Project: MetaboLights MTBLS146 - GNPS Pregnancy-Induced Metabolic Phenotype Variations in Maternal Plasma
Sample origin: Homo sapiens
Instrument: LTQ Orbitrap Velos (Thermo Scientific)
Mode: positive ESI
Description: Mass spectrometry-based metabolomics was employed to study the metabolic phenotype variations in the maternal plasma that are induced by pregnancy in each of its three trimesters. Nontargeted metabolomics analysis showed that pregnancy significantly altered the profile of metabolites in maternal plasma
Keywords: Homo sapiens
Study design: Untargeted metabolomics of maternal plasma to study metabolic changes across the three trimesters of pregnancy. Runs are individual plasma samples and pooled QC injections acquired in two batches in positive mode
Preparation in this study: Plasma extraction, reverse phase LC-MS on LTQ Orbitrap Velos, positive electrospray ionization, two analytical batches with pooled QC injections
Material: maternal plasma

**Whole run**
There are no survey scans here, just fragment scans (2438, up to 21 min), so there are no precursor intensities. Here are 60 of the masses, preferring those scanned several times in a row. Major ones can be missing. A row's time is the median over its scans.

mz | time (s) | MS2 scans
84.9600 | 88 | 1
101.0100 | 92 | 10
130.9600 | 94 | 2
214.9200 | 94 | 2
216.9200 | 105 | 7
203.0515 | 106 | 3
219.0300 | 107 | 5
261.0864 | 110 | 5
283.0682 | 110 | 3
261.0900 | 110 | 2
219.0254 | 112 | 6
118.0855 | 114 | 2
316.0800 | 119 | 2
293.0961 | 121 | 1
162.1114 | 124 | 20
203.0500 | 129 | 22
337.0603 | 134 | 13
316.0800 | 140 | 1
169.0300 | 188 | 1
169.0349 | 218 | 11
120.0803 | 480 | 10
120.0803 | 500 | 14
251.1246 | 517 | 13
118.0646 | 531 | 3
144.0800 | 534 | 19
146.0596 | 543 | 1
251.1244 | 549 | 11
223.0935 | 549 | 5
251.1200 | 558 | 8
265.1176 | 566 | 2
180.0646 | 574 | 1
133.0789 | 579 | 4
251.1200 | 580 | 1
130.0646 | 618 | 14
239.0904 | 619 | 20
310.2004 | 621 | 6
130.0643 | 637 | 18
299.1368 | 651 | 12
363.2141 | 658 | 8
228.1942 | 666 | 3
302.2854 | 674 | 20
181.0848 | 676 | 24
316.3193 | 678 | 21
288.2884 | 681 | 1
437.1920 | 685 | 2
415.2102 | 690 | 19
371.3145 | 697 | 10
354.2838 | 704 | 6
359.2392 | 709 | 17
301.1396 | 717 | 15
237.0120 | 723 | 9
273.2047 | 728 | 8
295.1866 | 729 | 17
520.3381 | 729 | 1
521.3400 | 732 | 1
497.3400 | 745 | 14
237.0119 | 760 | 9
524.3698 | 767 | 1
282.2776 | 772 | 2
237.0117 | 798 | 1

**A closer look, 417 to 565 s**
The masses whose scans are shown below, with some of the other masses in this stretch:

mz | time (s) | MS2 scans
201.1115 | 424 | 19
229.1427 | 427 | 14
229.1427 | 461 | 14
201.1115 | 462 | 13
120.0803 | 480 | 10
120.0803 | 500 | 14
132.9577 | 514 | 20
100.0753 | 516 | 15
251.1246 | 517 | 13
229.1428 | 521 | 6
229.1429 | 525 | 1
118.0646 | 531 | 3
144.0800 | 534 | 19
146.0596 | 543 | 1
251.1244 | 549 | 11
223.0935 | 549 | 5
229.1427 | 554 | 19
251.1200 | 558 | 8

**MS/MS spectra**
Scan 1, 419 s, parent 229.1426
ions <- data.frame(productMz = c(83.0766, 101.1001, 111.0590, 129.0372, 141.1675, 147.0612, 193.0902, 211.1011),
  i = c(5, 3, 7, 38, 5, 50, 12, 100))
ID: Best ion formula, uncertain: C12H21O4+. A better scan would help confirm this. Much of the strong signal is not assigned to this ion.

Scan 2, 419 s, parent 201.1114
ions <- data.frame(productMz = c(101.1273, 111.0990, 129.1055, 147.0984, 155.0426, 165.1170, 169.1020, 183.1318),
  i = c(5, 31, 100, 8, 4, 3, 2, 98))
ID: Best ion formula, uncertain: C10H17O4+. A better scan would help confirm this. Much of the strong signal is not assigned to this ion.

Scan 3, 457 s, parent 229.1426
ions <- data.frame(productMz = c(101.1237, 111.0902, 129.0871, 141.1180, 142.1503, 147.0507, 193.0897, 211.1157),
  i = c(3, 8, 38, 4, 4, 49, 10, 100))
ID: Best ion formula, uncertain: C12H21O4+. A better scan would help confirm this. Much of the strong signal is not assigned to this ion.

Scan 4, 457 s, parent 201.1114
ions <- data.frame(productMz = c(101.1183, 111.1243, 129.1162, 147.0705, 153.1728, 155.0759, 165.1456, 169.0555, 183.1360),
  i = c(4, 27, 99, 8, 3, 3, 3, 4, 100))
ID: Best ion formula, uncertain: C10H17O4+. A better scan would help confirm this. Much of the strong signal is not assigned to this ion.

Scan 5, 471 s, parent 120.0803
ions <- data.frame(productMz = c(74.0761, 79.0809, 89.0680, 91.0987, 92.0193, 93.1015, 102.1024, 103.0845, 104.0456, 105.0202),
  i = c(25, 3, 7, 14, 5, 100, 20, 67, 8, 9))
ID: Best ion formula, uncertain: C8H10N+. A better scan would help confirm this. Much of the strong signal is not assigned to this ion.

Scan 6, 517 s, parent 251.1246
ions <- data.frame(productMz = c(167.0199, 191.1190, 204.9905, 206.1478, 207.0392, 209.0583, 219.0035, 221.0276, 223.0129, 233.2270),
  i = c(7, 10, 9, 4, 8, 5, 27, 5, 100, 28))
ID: Best ion formula, uncertain: C12H20NaO4+. Another ion of the same compound would help confirm this. Much of the strong signal is not assigned to this ion.

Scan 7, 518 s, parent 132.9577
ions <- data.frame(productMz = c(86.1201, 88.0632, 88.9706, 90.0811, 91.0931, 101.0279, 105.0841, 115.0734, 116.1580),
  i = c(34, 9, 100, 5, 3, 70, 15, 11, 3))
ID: Likely inorganic or metal-containing ion. A better scan would help confirm this.

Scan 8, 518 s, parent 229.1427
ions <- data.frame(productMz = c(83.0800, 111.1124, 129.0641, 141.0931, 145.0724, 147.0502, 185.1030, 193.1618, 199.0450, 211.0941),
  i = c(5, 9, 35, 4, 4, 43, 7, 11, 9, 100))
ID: Best ion formula, uncertain: C12H21O4+. A better scan would help confirm this. Much of the strong signal is not assigned to this ion.

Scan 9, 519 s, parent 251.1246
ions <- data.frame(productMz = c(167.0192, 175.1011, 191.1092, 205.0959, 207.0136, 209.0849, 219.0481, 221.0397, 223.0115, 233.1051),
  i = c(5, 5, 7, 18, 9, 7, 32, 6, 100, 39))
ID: Best ion formula, uncertain: C12H20NaO4+. Another ion of the same compound would help confirm this. Much of the strong signal is not assigned to this ion.

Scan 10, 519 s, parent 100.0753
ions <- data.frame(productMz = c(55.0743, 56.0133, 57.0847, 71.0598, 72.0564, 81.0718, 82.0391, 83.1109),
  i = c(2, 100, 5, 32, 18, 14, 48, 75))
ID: Best ion formula, uncertain: C5H10NO+. Much of the strong signal is not assigned to this ion.

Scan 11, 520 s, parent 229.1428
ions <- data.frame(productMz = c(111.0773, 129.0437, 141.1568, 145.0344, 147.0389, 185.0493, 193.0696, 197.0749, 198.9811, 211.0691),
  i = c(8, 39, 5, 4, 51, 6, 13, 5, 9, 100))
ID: Best ion formula, uncertain: C12H21O4+. A better scan would help confirm this. Much of the strong signal is not assigned to this ion.

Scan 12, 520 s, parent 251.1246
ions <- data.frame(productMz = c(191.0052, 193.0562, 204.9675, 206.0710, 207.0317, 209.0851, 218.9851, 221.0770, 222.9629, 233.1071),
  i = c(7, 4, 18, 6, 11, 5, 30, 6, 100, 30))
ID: Best ion formula, uncertain: C12H20NaO4+. Another ion of the same compound would help confirm this. Much of the strong signal is not assigned to this ion.

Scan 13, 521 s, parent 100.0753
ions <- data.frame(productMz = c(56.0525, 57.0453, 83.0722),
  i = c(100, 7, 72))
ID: Best ion formula, uncertain: C5H10NO+. Much of the strong signal is not assigned to this ion.

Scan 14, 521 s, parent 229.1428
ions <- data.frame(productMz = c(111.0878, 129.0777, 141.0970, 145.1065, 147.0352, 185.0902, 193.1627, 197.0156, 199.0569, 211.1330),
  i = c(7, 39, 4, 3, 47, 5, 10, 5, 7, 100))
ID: Precursor loses H2O to 211.1330. Best ion formula, uncertain: C12H21O4+. A better scan would help confirm this.

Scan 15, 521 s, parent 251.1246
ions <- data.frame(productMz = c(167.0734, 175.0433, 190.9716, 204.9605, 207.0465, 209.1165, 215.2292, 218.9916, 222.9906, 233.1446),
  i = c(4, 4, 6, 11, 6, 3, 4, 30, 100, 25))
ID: Composition C12H20NaO4+; not identified further. Another ion of the same compound would help confirm this. Much of the strong signal is not assigned to this ion.

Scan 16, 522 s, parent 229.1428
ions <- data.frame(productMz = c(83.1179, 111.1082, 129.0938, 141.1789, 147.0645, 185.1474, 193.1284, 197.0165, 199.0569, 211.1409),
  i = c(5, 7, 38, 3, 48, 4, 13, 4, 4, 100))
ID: Best ion formula, uncertain: C12H21O4+. A better scan would help confirm this. Much of the strong signal is not assigned to this ion.

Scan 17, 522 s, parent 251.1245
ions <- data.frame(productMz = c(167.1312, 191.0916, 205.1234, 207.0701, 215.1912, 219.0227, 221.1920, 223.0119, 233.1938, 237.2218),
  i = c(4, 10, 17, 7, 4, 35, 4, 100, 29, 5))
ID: Composition C12H20NaO4+; not identified further. Another ion of the same compound would help confirm this. Much of the strong signal is not assigned to this ion.

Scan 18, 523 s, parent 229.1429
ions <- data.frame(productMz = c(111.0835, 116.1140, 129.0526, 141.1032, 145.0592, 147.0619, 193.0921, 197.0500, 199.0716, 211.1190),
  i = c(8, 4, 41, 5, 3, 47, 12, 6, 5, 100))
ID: Composition C12H21O4+; not identified further. A better scan would help confirm this. Much of the strong signal is not assigned to this ion.

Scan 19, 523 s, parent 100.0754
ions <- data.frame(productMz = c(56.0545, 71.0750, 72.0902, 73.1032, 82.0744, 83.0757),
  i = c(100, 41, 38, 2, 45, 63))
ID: Composition C5H10NO+; not identified further. A better scan would help confirm this. Much of the strong signal is not assigned to this ion.

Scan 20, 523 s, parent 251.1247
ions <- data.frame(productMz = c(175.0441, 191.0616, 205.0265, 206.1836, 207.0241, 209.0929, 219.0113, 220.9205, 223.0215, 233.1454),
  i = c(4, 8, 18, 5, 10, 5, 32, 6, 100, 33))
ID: Best ion formula, uncertain: C12H20NaO4+. Another ion of the same compound would help confirm this. Much of the strong signal is not assigned to this ion.

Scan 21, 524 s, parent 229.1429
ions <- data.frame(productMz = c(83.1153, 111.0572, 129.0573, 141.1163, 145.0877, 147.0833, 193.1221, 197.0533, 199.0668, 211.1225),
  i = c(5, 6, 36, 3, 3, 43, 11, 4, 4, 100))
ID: Precursor loses 2 H2O to 193.1221. Best ion formula, uncertain: C12H21O4+. A better scan would help confirm this. Much of the strong signal is not assigned to this ion.

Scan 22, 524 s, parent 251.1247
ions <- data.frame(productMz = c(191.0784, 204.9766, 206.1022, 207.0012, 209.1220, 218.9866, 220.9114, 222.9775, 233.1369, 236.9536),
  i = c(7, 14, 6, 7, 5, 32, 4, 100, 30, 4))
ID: Best ion formula, uncertain: C12H20NaO4+. Another ion of the same compound would help confirm this. Much of the strong signal is not assigned to this ion.

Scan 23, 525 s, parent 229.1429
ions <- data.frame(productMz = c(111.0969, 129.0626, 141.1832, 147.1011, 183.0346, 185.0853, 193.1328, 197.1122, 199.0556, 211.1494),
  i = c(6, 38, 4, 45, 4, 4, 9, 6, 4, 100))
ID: Best ion formula, uncertain: C12H21O4+. A better scan would help confirm this. Much of the strong signal is not assigned to this ion.

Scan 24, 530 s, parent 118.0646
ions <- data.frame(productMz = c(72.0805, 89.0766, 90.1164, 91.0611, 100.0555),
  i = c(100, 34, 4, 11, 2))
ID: Best ion formula, uncertain: C8H8N+. A better scan would help confirm this. Much of the strong signal is not assigned to this ion.

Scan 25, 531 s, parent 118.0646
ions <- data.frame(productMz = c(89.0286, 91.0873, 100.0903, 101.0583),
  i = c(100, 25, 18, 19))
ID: Best ion formula, uncertain: C8H8N+. A better scan would help confirm this. Much of the strong signal is not assigned to this ion.

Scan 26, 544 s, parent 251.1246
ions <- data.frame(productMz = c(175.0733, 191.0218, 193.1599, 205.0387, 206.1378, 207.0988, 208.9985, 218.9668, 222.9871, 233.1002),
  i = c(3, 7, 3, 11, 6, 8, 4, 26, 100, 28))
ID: Best ion formula, uncertain: C12H20NaO4+. Another ion of the same compound would help confirm this. Much of the strong signal is not assigned to this ion.

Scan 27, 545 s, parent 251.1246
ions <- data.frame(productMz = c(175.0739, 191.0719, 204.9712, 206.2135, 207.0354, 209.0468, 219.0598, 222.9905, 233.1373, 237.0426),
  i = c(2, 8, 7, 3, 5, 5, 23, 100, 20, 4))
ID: Best ion formula, uncertain: C12H20NaO4+. Another ion of the same compound would help confirm this. Much of the strong signal is not assigned to this ion.

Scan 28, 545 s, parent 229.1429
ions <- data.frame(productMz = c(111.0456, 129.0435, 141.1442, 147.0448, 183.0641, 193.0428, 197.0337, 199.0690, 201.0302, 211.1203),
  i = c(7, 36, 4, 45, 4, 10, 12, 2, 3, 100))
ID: Best ion formula, uncertain: C12H21O4+. A better scan would help confirm this. Much of the strong signal is not assigned to this ion.

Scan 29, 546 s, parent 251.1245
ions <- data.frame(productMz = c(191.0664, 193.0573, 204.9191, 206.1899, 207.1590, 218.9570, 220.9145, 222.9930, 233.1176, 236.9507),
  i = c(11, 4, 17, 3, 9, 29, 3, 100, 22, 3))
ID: Best ion formula, uncertain: C12H20NaO4+. Another ion of the same compound would help confirm this. Much of the strong signal is not assigned to this ion.

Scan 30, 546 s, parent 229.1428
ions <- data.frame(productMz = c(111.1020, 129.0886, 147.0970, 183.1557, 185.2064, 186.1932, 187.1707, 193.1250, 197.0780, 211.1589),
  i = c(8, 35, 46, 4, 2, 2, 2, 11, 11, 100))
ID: Best ion formula, uncertain: C12H21O4+. A better scan would help confirm this. Much of the strong signal is not assigned to this ion.

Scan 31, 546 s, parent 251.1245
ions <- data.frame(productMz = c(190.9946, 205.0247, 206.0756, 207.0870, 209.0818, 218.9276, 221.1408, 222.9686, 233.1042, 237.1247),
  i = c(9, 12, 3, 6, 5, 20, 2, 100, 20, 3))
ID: Best ion formula, uncertain: C12H20NaO4+. Another ion of the same compound would help confirm this. Much of the strong signal is not assigned to this ion.

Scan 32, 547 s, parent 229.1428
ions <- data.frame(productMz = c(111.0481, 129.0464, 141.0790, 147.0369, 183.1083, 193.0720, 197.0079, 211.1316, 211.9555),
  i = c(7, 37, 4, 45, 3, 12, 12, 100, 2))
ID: Precursor loses H2O to 211.1316. Composition C12H21O4+; not identified further. A better scan would help confirm this. Much of the strong signal is not assigned to this ion.

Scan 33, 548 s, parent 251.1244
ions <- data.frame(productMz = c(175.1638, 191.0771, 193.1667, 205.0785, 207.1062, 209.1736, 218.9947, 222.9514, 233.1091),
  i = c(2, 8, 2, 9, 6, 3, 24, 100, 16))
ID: Composition C12H20NaO4+; not identified further. Another ion of the same compound would help confirm this. Much of the strong signal is not assigned to this ion.

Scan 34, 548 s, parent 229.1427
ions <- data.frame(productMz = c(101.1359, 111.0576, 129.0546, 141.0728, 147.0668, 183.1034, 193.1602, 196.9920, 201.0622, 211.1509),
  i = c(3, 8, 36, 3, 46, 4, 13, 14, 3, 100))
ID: Composition C12H21O4+; not identified further. A better scan would help confirm this. Much of the strong signal is not assigned to this ion.

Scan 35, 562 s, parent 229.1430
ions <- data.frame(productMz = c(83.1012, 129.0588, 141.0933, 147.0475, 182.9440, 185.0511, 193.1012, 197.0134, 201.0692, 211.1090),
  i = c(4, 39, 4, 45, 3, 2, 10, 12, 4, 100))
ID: Best ion formula, uncertain: C12H21O4+. A better scan would help confirm this. Much of the strong signal is not assigned to this ion.

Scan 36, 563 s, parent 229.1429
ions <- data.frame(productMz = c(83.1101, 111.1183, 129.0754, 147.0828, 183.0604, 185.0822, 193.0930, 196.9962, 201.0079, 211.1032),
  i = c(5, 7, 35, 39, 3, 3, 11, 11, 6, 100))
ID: Composition C12H21O4+; not identified further. A better scan would help confirm this. Much of the strong signal is not assigned to this ion.

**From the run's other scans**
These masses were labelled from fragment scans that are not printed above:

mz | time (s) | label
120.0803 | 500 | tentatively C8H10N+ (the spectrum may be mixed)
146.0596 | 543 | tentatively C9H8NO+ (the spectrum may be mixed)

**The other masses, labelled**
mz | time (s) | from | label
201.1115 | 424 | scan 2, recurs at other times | tentatively C10H17O4+ (the spectrum may be mixed) (perhaps background, or a peak's tail)
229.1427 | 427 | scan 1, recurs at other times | tentatively C12H21O4+ (the spectrum may be mixed) (perhaps background, or a peak's tail)
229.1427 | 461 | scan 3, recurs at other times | tentatively C12H21O4+ (the spectrum may be mixed) (perhaps background, or a peak's tail)
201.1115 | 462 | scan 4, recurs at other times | tentatively C10H17O4+ (the spectrum may be mixed) (perhaps background, or a peak's tail)
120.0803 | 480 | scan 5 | tentatively C8H10N+ (the spectrum may be mixed)
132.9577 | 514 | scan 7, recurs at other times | probably an inorganic or metal-containing ion (perhaps background, or a peak's tail)
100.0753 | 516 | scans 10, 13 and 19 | tentatively C5H10NO+ (the spectrum may be mixed)
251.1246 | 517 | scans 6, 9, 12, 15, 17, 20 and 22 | tentatively C12H20NaO4+ (the spectrum may be mixed)
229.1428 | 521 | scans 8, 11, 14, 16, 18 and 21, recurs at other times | tentatively C12H21O4+ (the spectrum may be mixed) (perhaps background, or a peak's tail)
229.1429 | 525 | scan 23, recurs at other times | tentatively C12H21O4+ (the spectrum may be mixed) (perhaps background, or a peak's tail)
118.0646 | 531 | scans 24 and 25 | tentatively C8H8N+ (the spectrum may be mixed)
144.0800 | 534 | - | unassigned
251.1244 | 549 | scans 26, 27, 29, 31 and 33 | tentatively C12H20NaO4+ (the spectrum may be mixed)
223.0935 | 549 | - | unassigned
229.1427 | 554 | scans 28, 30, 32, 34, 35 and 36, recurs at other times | tentatively C12H21O4+ (the spectrum may be mixed) (perhaps background, or a peak's tail)
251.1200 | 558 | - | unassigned